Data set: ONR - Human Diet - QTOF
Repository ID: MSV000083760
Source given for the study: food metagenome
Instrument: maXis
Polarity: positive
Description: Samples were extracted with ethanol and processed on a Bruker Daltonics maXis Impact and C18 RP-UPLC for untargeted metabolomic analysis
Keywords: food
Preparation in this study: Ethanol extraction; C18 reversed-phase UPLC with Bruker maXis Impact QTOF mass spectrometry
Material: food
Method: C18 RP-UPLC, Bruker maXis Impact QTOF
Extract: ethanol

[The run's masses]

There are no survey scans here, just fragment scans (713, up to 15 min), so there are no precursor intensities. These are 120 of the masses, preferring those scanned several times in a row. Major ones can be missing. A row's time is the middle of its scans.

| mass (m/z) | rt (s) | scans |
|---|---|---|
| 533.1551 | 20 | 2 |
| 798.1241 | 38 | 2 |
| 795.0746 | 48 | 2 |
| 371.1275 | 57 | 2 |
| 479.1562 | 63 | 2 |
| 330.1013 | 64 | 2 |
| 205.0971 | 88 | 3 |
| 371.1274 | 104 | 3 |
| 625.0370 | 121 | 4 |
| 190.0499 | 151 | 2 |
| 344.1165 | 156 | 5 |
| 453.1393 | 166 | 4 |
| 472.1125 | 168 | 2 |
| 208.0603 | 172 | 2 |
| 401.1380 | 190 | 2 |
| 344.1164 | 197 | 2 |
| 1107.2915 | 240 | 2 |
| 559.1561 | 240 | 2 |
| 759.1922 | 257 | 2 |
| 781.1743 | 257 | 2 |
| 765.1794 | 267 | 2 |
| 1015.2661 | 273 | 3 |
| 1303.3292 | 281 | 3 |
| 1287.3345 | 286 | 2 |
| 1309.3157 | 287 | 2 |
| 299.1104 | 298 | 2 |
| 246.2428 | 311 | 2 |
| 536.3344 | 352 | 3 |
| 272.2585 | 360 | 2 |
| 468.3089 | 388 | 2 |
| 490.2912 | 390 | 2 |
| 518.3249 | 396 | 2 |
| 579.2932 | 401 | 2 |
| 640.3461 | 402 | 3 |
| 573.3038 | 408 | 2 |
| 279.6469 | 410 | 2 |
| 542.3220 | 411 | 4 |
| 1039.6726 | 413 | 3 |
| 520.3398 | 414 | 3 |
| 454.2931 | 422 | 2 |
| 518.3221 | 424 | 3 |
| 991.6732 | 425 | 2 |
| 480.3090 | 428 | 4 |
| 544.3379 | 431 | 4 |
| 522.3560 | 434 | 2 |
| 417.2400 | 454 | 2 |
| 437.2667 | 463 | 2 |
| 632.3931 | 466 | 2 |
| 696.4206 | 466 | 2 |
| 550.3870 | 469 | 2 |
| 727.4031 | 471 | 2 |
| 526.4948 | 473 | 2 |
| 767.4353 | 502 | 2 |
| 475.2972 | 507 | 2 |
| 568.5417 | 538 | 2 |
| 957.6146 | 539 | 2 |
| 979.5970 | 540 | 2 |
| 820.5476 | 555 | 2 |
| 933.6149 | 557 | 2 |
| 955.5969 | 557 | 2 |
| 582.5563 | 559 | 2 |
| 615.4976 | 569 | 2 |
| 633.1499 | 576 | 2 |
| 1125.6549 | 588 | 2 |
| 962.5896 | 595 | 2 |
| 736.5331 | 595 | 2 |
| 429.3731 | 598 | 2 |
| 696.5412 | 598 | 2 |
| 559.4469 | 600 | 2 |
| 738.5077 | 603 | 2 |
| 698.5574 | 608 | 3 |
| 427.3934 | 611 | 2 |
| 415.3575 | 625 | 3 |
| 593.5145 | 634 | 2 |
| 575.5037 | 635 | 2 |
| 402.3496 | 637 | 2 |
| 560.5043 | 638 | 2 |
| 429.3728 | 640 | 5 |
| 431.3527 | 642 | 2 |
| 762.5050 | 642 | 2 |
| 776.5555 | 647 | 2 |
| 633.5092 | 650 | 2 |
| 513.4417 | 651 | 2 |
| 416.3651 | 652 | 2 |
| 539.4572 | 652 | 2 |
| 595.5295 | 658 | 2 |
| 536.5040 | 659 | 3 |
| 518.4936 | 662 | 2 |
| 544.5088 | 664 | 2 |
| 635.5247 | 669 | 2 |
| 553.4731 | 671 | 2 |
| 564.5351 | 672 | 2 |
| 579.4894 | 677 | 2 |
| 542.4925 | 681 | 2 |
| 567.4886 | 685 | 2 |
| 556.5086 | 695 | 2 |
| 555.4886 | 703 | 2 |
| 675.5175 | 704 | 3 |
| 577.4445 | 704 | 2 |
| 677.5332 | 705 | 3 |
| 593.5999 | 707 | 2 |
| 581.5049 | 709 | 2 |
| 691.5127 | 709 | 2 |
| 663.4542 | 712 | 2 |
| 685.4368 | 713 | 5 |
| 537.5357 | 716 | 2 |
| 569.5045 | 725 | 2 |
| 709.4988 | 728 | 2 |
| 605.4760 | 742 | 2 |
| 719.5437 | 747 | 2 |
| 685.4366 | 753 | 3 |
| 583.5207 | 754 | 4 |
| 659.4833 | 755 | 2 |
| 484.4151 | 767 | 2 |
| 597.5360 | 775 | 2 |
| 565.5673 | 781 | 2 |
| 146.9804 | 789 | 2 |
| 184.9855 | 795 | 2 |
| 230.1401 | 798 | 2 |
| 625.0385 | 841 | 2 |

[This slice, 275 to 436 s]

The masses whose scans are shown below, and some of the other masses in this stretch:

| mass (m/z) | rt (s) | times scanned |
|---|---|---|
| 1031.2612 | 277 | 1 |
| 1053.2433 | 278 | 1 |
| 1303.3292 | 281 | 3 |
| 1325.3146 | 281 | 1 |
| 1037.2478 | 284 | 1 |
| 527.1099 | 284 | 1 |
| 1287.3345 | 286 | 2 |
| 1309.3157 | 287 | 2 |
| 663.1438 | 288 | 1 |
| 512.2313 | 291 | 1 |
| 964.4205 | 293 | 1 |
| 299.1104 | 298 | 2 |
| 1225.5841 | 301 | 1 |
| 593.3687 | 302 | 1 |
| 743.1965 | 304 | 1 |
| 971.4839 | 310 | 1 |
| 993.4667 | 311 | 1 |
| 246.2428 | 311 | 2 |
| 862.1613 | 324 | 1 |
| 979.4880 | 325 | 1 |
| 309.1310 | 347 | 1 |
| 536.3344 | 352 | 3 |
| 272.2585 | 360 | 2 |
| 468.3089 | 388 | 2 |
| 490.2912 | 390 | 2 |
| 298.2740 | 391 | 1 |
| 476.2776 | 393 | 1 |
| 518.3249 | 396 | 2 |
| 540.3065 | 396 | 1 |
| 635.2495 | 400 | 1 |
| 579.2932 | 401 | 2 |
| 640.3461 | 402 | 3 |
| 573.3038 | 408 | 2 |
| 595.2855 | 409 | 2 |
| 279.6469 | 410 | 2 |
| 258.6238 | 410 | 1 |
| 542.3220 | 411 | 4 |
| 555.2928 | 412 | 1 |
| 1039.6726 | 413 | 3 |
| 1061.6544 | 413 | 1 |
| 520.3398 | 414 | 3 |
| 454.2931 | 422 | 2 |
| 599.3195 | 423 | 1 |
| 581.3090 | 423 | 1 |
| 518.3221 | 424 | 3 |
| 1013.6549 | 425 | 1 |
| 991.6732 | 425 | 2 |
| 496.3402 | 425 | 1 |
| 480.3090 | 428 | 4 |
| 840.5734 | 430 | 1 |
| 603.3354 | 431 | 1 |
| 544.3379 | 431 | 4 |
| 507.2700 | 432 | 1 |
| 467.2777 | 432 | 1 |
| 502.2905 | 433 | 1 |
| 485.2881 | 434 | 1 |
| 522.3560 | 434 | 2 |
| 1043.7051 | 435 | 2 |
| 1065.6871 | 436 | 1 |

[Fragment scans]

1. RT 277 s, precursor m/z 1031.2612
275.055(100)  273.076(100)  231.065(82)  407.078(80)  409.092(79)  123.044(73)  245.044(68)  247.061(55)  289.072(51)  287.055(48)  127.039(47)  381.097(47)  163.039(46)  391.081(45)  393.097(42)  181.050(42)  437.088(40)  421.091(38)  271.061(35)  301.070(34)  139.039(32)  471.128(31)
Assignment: By mass alone: 139.039 C7H7O3+, 127.039 C6H7O3+, 123.044 C7H7O2+.

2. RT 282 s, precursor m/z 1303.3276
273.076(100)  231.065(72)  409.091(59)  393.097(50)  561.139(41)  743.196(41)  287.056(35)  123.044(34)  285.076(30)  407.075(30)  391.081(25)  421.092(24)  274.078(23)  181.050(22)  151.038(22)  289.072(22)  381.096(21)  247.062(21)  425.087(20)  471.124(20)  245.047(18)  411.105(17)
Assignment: By mass alone: 123.044 C7H7O2+.

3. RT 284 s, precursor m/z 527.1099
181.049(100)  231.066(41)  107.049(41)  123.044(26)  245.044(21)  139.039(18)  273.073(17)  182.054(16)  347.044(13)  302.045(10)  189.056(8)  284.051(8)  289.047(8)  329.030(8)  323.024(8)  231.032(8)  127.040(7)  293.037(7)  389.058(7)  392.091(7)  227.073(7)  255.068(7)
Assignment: By mass alone: 123.044 C7H7O2+, 107.049 C7H7O+.

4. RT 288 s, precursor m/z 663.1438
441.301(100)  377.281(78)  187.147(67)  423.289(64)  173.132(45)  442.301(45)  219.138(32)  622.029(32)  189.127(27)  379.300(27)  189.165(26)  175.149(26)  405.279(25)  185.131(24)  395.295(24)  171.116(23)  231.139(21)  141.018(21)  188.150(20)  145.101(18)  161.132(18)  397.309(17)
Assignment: By mass alone: 161.132 C12H17+, 145.101 C11H13+.

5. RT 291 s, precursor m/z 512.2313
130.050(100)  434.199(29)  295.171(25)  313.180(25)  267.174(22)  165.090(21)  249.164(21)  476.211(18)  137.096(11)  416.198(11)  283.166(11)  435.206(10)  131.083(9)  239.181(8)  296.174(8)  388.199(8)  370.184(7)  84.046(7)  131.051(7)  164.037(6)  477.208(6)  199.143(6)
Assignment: The ion is C25H38NO8S+. Estimated probability 0.93.
Peaks: 130.050 C5H8NO3+; 137.096 C9H13O+; 164.037 C5H10NO3S+; 165.090 C10H13O2+; 249.164 C19H21+; 267.174 C19H23O+; 313.180 C20H25O3+ (C5H13NO5S lost); 370.184 C22H28NO2S+; 434.199 C23H32NO5S+ (C2H6O3 lost); 435.206 C20H35O8S+ (C5H3N lost); 476.211 C25H34NO6S+ (2 H2O lost)

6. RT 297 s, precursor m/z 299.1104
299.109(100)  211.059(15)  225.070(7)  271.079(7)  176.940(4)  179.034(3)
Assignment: [M+Na]+ of C12H20O7, probably Triethyl citrate, CCOC(=O)CC(O)(CC(=O)OCC)C(=O)OCC. Estimated probability 0.87. Likely class: Carboxylic acids and derivatives.
Peaks: 179.034 C9H7O4+; 211.059 C8H12NaO5+ (C4H8O2 lost); 271.079 C10H16NaO7+ (C2H4 lost); 299.109 precursor
Ranked candidates for C12H20O7 [M+Na]+: Triethyl citrate, CCOC(=O)CC(O)(CC(=O)OCC)C(=O)OCC, p=0.87; none of these, p=0.13

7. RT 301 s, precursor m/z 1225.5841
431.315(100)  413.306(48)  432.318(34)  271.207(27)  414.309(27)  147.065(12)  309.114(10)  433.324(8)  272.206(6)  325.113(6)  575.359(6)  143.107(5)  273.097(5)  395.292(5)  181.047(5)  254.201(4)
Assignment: C57H92O28, [M+H]+: CC1OC(OC2C(CO)OC(OC3CCC4(C)C(=CCC5C4CCC4(C)C5CC5OC6(CCC(C)(COC7OC(CO)C(O)C(O)C7O)O6)C(C)C54)C3)C(OC3OC(CO)C(O)C(OC4OC(CO)C(O)C(O)C4O)C3O)C2O)C(O)C(O)C1O or an isomer (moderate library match). Compound class: Lipids and lipid-like molecules > Steroids and steroid derivatives.
Peaks: 147.065 C6H11O4+; 273.097 C12H17O7+; 325.113 C12H21O10+; 413.306 C27H41O3+; 431.315 C27H43O4+

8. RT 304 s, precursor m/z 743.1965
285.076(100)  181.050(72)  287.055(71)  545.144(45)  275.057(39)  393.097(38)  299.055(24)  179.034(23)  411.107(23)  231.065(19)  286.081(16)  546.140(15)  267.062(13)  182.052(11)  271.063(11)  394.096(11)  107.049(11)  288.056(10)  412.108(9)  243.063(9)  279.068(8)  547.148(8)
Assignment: Best ion formula, uncertain: C39H35O15+. Estimated probability 0.56.
Peaks: 107.049 C7H7O+; 179.034 C9H7O4+; 181.050 C9H9O4+; 231.065 C13H11O4+; 285.076 C16H13O5+; 287.055 C15H11O6+; 299.055 C16H11O6+; 393.097 C22H17O7+; 411.107 C22H19O8+; 545.144 C30H25O10+ (C9H10O5 lost)
Ranked candidates for C39H34O15 [M+H]+: COc1cc(C(=O)OC2Cc3c(O)cc(O)c(C4c5c(O)cc(O)cc5OC(c5ccc(O)cc5)C4O)c3OC2c2ccc(O)c(O)c2)cc(O)c1OC, p=0.16; COc1cc(C(=O)OC2Cc3c(O)cc(O)c(C4CC(c5ccc(O)c(O)c5)Oc5cc(O)cc(O)c54)c3OC2c2ccc(O)c(O)c2)cc(O)c1OC, p=0.04; none of these, p=0.80

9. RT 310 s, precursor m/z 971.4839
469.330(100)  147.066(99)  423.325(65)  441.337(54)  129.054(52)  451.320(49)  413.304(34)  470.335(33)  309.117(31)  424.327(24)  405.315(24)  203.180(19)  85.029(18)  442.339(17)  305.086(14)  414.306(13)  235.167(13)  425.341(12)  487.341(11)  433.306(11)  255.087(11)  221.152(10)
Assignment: Best ion formula, uncertain: C48H75O20+. Another ion of the same compound would help confirm this. Estimated probability 0.75.
Peaks: 85.029 C4H5O2+; 129.054 C6H9O3+; 147.066 C6H11O4+; 203.180 C15H23+; 255.087 C12H15O6+; 305.086 C12H17O9+; 405.315 C29H41O+; 413.304 C27H41O3+; 423.325 C29H43O2+; 425.341 C29H45O2+; 441.337 C29H45O3+; 451.320 C30H43O3+; 469.330 C30H45O4+; 487.341 C30H47O5+

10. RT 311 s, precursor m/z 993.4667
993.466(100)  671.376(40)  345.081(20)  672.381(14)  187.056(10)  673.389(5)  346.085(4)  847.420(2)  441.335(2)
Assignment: [M+Na]+ of C48H74O20; a weak lead is Amaranthussaponin II, CC1OC(OC2C(O)C(OC3C(O)CC4(C)C(CCC5(C)C4CC=C4C6CC(C)(C)CCC6(C(=O)OC6OC(CO)C(O)C(O)C6O)CCC45C)C3(C)C=O)OC(C(=O)O)C2O)C(O)C(O)C1O or something close to it. Estimated probability 0.65. Likely class: Prenol lipids.
Peaks: 345.081 C14H17O10+; 441.335 C27H46NaO3+; 671.376 C36H56NaO10+; 993.466 precursor

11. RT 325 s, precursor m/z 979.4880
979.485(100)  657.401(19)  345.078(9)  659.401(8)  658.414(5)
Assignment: Likely formula C48H76O19 ([M+Na]+, ion C48H76NaO19+). Estimated probability 0.78.
Peaks: 657.401 C38H57O9+; 979.485 precursor
Ranked candidates for C48H76O19 [M+Na]+: CC1OC(OC2C(O)C(OC3C(O)CC4(C)C(CCC5(C)C4CC=C4C6CC(C)(C)CCC6(C(=O)OC6OC(CO)C(O)C(O)C6O)CCC45C)C3(C)C)OC(C(=O)O)C2O)C(O)C(O)C1O, p=0.16; CC1OC(OC2C(O)C(OC3CCC4(C)C(CCC5(C)C4CC=C4C6CC(C)(C)CCC6(C(=O)OC6OC(CO)C(O)C(O)C6O)CCC45C)C3(C)CO)OC(C(=O)O)C2O)C(O)C(O)C1O, p=0.13; CC1OC(OC2C(O)C(OC3CCC4(C)C(CCC5(C)C4CC=C4C6CC(C)(C)CCC6(C(=O)OC6OC(CO)C(O)C(O)C6O)C(O)CC45C)C3(C)C)OC(C(=O)O)C2O)C(O)C(O)C1O, p=0.10; CC1OC(OC(=O)C23CCC(C)(C)CC2C2=CCC4C5(C)CCC(OC6OC(CO)C(O)C(O)C6O)C(C)(CO)C5CCC4(C)C2(C)CC3)C(O)C(OC2OC(C(=O)O)C(O)C(O)C2O)C1O (in silico), p=0.06; CC1OC(OC2C(OC3CCC4(C)C(CCC5(C)C4CC=C4C6CC(C)(C)CCC6(C(=O)O)CCC45C)C3(C)CO)OC(CO)C(O)C2O)C(O)C(OC2OC(C(=O)O)C(O)C(O)C2O)C1O (in silico), p=0.05; none of these, p=0.50

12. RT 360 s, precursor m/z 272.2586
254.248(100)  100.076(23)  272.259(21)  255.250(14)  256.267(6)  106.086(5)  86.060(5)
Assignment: Likely formula C16H33NO2 ([M+H]+, ion C16H34NO2+). Estimated probability 0.80.
Peaks: 86.060 C4H8NO+ (C12H26O lost); 100.076 C5H10NO+ (C11H24O lost); 106.086 C4H12NO2+ (C12H22 lost); 254.248 C16H32NO+ (H2O lost); 272.259 precursor
Ranked candidates for C16H33NO2 [M+H]+: CCCCCCCCCCCCN1CCOC(O)C1 (in silico), p=0.11; none of these, p=0.89

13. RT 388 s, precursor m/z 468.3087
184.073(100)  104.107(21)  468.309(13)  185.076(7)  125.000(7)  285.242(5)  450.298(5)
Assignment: [M+H]+ of LPC 14:0, C22H46NO7P (rule-based lipid annotation). The spectrum gives chain length, not branching or attachment site.
Peaks: 104.107 C5H14NO+; 125.000 C2H6O4P+; 184.073 C5H15NO4P+; 285.242 C17H33O3+ (C5H14NO4P lost); 450.298 C22H45NO6P+ (H2O lost); 468.309 precursor

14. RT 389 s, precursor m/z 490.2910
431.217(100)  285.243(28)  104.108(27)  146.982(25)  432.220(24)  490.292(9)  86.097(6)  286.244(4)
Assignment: Comes out with scan 13, and together they fit one molecule, C22H46NO7P, as [M+H]+ there and [M+Na]+ here. C22H46NO7P, [M+Na]+: LPC 14:0 or an isomer (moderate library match). Class: lysophosphatidylcholine.
Peaks: 86.097 C5H12N+; 104.108 C5H14NO+; 146.982 C2H5NaO4P+; 285.243 C17H33O3+; 431.217 C19H37NaO7P+ (C3H9N lost); 490.292 precursor

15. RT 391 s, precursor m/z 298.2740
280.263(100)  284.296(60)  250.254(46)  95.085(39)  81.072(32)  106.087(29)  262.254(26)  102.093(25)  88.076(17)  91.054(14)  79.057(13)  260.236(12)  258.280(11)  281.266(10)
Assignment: The ion is C18H36NO2+. Estimated probability 0.98.
Peaks: 88.076 C4H10NO+; 91.054 C7H7+; 95.085 C7H11+; 106.087 C4H12NO2+ (C14H24 lost); 250.254 C17H32N+ (CH4O2 lost); 262.254 C18H32N+ (2 H2O lost); 280.263 C18H34NO+ (H2O lost)

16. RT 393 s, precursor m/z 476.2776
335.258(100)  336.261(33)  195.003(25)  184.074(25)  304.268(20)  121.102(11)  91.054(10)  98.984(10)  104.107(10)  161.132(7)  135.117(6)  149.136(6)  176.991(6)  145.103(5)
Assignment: The ion is C23H43NO7P+. Estimated probability 1.00. Likely class: Glycerophospholipids.
Peaks: 91.054 C7H7+; 98.984 H4O4P+; 104.107 C5H14NO+; 121.102 C9H13+; 135.117 C10H15+; 161.132 C12H17+; 184.074 C5H15NO4P+; 335.258 C21H35O3+ (C2H8NO4P lost)

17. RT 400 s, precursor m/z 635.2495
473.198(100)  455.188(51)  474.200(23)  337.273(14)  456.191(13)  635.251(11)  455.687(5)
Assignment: Precursor loses C6H10O5 to 473.198, C6H12O6 to 455.188.

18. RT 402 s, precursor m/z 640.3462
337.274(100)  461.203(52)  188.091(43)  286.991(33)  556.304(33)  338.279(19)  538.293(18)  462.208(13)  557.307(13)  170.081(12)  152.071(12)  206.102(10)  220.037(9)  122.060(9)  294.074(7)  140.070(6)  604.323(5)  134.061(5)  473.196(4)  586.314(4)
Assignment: Likely formula C29H54NO12P ([M+H]+, ion C29H55NO12P+). Estimated probability 0.94. Likely class: Glycerophospholipids.
Peaks: 122.060 C7H8NO+; 140.070 C7H10NO2+; 152.071 C8H10NO2+; 170.081 C8H12NO3+; 188.091 C8H14NO4+; 206.102 C8H16NO5+; 220.037 C7H11NO5P+; 294.074 C10H17NO7P+; 337.274 C21H37O3+; 538.293 C28H45NO7P+; 556.304 C28H47NO8P+; 586.314 C29H49NO9P+ (3 H2O lost); 604.323 C29H51NO10P+ (2 H2O lost)
Ranked candidates for C29H54NO12P [M+H]+: CCCCCC=CCC=CCCCCCCCC(=O)OCC(O)COP(=O)(O)OCCNCC1(O)OCC(O)C(O)C1O, p=0.44; CCCCCC=CCC=CCCCCCCCC(=O)OC(CO)COP(=O)(O)OCCNCC1(O)OCC(O)C(O)C1O, p=0.27; Hexosyl LPE 18:2, CCCCCC=CCC=CCCCCCCCC(=O)OC(CO)COP(=O)(O)OCCNC1OC(CO)C(O)C(O)C1O, p=0.06; none of these, p=0.23

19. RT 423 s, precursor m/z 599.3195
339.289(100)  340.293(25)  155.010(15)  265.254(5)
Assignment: Likely formula C27H51O12P ([M+H]+, ion C27H52O12P+). Estimated probability 0.99. Likely class: Glycerophospholipids.
Peaks: 155.010 C3H8O5P+; 265.254 C18H33O+; 339.289 C21H39O3+

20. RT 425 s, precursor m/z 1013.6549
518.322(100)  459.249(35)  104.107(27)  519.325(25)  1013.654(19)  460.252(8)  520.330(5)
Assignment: The ion is C48H100N2NaO14P2+. Estimated probability 0.99. Likely class: Glycerophospholipids.
Peaks: 104.107 C5H14NO+; 518.322 C24H50NNaO7P+

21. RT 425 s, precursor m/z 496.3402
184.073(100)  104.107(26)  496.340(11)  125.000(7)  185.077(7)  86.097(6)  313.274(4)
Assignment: LPC 16:0, C24H50NO7P, [M+H]+; lysophosphatidylcholine by its class-specific fragments.
Peaks: 86.097 C5H12N+; 104.107 C5H14NO+; 125.000 C2H6O4P+; 184.073 C5H15NO4P+; 313.274 C19H37O3+ (C5H14NO4P lost); 496.340 precursor

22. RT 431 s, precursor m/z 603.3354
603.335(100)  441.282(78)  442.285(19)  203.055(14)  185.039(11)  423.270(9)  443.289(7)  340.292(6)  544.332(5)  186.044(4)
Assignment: Likely formula C28H52O12 ([M+Na]+, ion C28H52NaO12+). Estimated probability 0.98.
Peaks: 203.055 C8H11O6+; 441.282 C22H42NaO7+ (C6H10O5 lost); 603.335 precursor

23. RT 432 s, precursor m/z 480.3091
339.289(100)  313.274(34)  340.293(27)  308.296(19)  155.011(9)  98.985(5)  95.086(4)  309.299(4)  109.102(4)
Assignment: lysophosphatidylethanolamine; LPE 18:1; C23H46NO7P; [M+H]+. Double-bond position and branching are not determined.
Peaks: 95.086 C7H11+; 98.985 H4O4P+; 109.102 C8H13+; 155.011 C3H8O5P+; 308.296 C20H38NO+ (C3H9O6P lost); 313.274 C19H37O3+ (C4H10NO4P lost); 339.289 C21H39O3+ (C2H8NO4P lost)

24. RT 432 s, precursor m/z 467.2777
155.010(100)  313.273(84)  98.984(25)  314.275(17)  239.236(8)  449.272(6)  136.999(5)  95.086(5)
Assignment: The ion is C22H44O8P+. Estimated probability 0.95. Likely class: Glycerophospholipids.
Peaks: 95.086 C7H11+; 98.984 H4O4P+; 136.999 C3H6O4P+; 155.010 C3H8O5P+; 313.273 C19H37O3+ (C3H7O5P lost)

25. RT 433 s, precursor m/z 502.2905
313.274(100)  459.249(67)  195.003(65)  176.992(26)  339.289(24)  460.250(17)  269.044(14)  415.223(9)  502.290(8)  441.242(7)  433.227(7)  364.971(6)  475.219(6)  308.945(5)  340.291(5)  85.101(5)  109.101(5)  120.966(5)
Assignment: Comes out with scan 23, and together they fit one molecule, C23H46NO7P, as [M+H]+ there and [M+Na]+ here. The ion is then C23H46NNaO7P+.
Peaks: 85.101 C6H13+; 109.101 C8H13+; 176.992 C3H7NaO5P+; 195.003 C3H9NaO6P+; 313.274 C19H37O3+ (C4H9NNaO4P lost); 339.289 C21H39O3+ (C2H7NNaO4P lost); 415.223 C19H37NaO6P+ (C4H9NO lost); 459.249 C21H41NaO7P+ (C2H5N lost); 502.290 precursor

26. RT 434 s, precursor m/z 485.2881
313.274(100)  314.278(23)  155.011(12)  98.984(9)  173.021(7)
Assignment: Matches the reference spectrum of LPG 16:0: C22H45O9P, ion [M+H]+. (lysophosphatidylglycerol).
Peaks: 155.011 C3H8O5P+; 173.021 C3H10O6P+; 313.274 C19H37O3+ (C3H9O6P lost)

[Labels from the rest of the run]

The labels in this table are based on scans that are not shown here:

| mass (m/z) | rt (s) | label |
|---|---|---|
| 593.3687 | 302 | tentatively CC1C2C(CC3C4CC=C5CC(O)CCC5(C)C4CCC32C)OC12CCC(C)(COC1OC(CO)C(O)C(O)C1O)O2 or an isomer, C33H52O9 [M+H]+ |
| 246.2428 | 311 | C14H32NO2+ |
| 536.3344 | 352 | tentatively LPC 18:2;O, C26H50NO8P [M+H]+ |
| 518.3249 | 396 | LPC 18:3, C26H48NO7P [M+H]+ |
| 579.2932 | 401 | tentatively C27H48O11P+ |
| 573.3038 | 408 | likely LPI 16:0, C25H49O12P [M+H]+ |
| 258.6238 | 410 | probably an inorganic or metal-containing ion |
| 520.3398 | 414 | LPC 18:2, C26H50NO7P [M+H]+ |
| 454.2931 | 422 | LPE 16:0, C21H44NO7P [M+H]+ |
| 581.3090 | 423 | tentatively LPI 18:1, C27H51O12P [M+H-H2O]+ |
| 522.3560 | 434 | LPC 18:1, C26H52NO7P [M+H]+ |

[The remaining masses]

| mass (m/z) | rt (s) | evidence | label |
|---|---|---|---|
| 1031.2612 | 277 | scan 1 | unassigned |
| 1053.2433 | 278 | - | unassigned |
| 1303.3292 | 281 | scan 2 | unassigned |
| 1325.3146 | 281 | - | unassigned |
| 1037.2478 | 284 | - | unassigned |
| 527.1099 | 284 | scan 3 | unassigned |
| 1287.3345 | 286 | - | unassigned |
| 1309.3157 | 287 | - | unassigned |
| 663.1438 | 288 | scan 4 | unassigned |
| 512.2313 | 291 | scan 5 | C25H38NO8S+ |
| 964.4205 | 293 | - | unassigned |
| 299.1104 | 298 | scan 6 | likely Triethyl citrate, C12H20O7 [M+Na]+, usually a lab contaminant |
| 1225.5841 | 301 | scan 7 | tentatively CC1OC(OC2C(CO)OC(OC3CCC4(C)C(=CCC5C4CCC4(C)C5CC5OC6(CCC(C)(COC7OC(CO)C(O)C(O)C7O)O6)C(C)C54)C3)C(OC3OC(CO)C(O)C(OC4OC(CO)C(O)C(O)C4O)C3O)C2O)C(O)C(O)C1O or an isomer, C57H92O28 [M+H]+ |
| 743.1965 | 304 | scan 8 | tentatively C39H35O15+ |
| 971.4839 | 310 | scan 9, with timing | probably [M+H]+ of the molecule that gives 993.4667 (tentatively Amaranthussaponin II or an isomer) |
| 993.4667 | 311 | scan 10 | tentatively Amaranthussaponin II or an isomer, C48H74O20 [M+Na]+ |
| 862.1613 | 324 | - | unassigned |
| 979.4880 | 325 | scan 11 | probably C48H76O19 [M+Na]+ |
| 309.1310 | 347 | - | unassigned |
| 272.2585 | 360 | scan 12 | probably C16H33NO2 [M+H]+ |
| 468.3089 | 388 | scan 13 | LPC 14:0, C22H46NO7P [M+H]+ |
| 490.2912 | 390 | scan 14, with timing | probably [M+Na]+ of the molecule that gives 468.3089 (LPC 14:0) |
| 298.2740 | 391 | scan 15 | C18H36NO2+ |
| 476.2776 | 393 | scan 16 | C23H43NO7P+ |
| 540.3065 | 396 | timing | probably [M+Na]+ of the molecule that gives 518.3249 (LPC 18:3) |
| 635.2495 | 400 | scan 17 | unassigned |
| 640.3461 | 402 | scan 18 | probably C29H54NO12P [M+H]+ |
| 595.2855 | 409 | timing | probably [M+Na]+ of the molecule that gives 573.3038 (likely LPI 16:0) |
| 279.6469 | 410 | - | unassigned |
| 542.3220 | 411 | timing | probably [M+Na]+ of the molecule that gives 520.3398 (LPC 18:2) |
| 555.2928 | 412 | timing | probably [M+H-H2O]+ of the molecule that gives 573.3038 (likely LPI 16:0) |
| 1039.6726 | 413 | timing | probably [2M+H]+ of the molecule that gives 520.3398 (LPC 18:2) |
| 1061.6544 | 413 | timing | probably [2M+Na]+ of the molecule that gives 520.3398 (LPC 18:2) |
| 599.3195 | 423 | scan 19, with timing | probably [M+H]+ of the molecule that gives 581.3090 (tentatively LPI 18:1) |
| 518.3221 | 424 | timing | probably [M+Na]+ of the molecule that gives 496.3402 (LPC 16:0) |
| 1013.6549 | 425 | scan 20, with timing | probably [2M+Na]+ of the molecule that gives 496.3402 (LPC 16:0) |
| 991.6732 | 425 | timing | probably [2M+H]+ of the molecule that gives 496.3402 (LPC 16:0) |
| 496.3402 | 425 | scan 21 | LPC 16:0, C24H50NO7P [M+H]+ |
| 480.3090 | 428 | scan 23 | LPE 18:1, C23H46NO7P [M+H]+ |
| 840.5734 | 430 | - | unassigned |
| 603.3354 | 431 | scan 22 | probably C28H52O12 [M+Na]+ |
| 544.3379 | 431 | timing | probably [M+Na]+ of the molecule that gives 522.3560 (LPC 18:1) |
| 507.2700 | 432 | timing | probably [M+Na]+ of the molecule that gives 485.2881 (putatively LPG 16:0) |
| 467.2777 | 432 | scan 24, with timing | probably [M+H-H2O]+ of the molecule that gives 485.2881 (putatively LPG 16:0) |
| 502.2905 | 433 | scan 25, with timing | probably [M+Na]+ of the molecule that gives 480.3090 (LPE 18:1) |
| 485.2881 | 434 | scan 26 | putatively LPG 16:0, C22H45O9P [M+H]+ |
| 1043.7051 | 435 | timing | probably [2M+H]+ of the molecule that gives 522.3560 (LPC 18:1) |
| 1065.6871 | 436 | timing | probably [2M+Na]+ of the molecule that gives 522.3560 (LPC 18:1) |

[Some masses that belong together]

- At 311 s, 2 masses probably come from one molecule, tentatively Amaranthussaponin II or an isomer (C48H74O20): 993.4667 [M+Na]+ and 971.4839 [M+H]+.
- At 388 s, 2 masses probably come from one molecule, LPC 14:0 (C22H46NO7P): 468.3089 [M+H]+ and 490.2912 [M+Na]+.
- At 396 s, 2 masses probably come from one molecule, LPC 18:3 (C26H48NO7P): 518.3249 [M+H]+ and 540.3065 [M+Na]+.
- At 408 s, 3 masses probably come from one molecule, likely LPI 16:0 (C25H49O12P): 573.3038 [M+H]+, 595.2855 [M+Na]+ and 555.2928 [M+H-H2O]+.
- At 414 s, 4 masses probably come from one molecule, LPC 18:2 (C26H50NO7P): 520.3398 [M+H]+, 542.3220 [M+Na]+, 1039.6726 [2M+H]+ and 1061.6544 [2M+Na]+.
- At 423 s, 2 masses probably come from one molecule, tentatively LPI 18:1 (C27H51O12P): 581.3090 [M+H-H2O]+ and 599.3195 [M+H]+.
- At 425 s, 4 masses probably come from one molecule, LPC 16:0 (C24H50NO7P): 496.3402 [M+H]+, 518.3221 [M+Na]+, 991.6732 [2M+H]+ and 1013.6549 [2M+Na]+.
- At 428 s, 2 masses probably come from one molecule, LPE 18:1 (C23H46NO7P): 480.3090 [M+H]+ and 502.2905 [M+Na]+.
- At 434 s, 3 masses probably come from one molecule, putatively LPG 16:0 (C22H45O9P): 485.2881 [M+H]+, 507.2700 [M+Na]+ and 467.2777 [M+H-H2O]+.
- At 434 s, 4 masses probably come from one molecule, LPC 18:1 (C26H52NO7P): 522.3560 [M+H]+, 544.3379 [M+Na]+, 1043.7051 [2M+H]+ and 1065.6871 [2M+Na]+.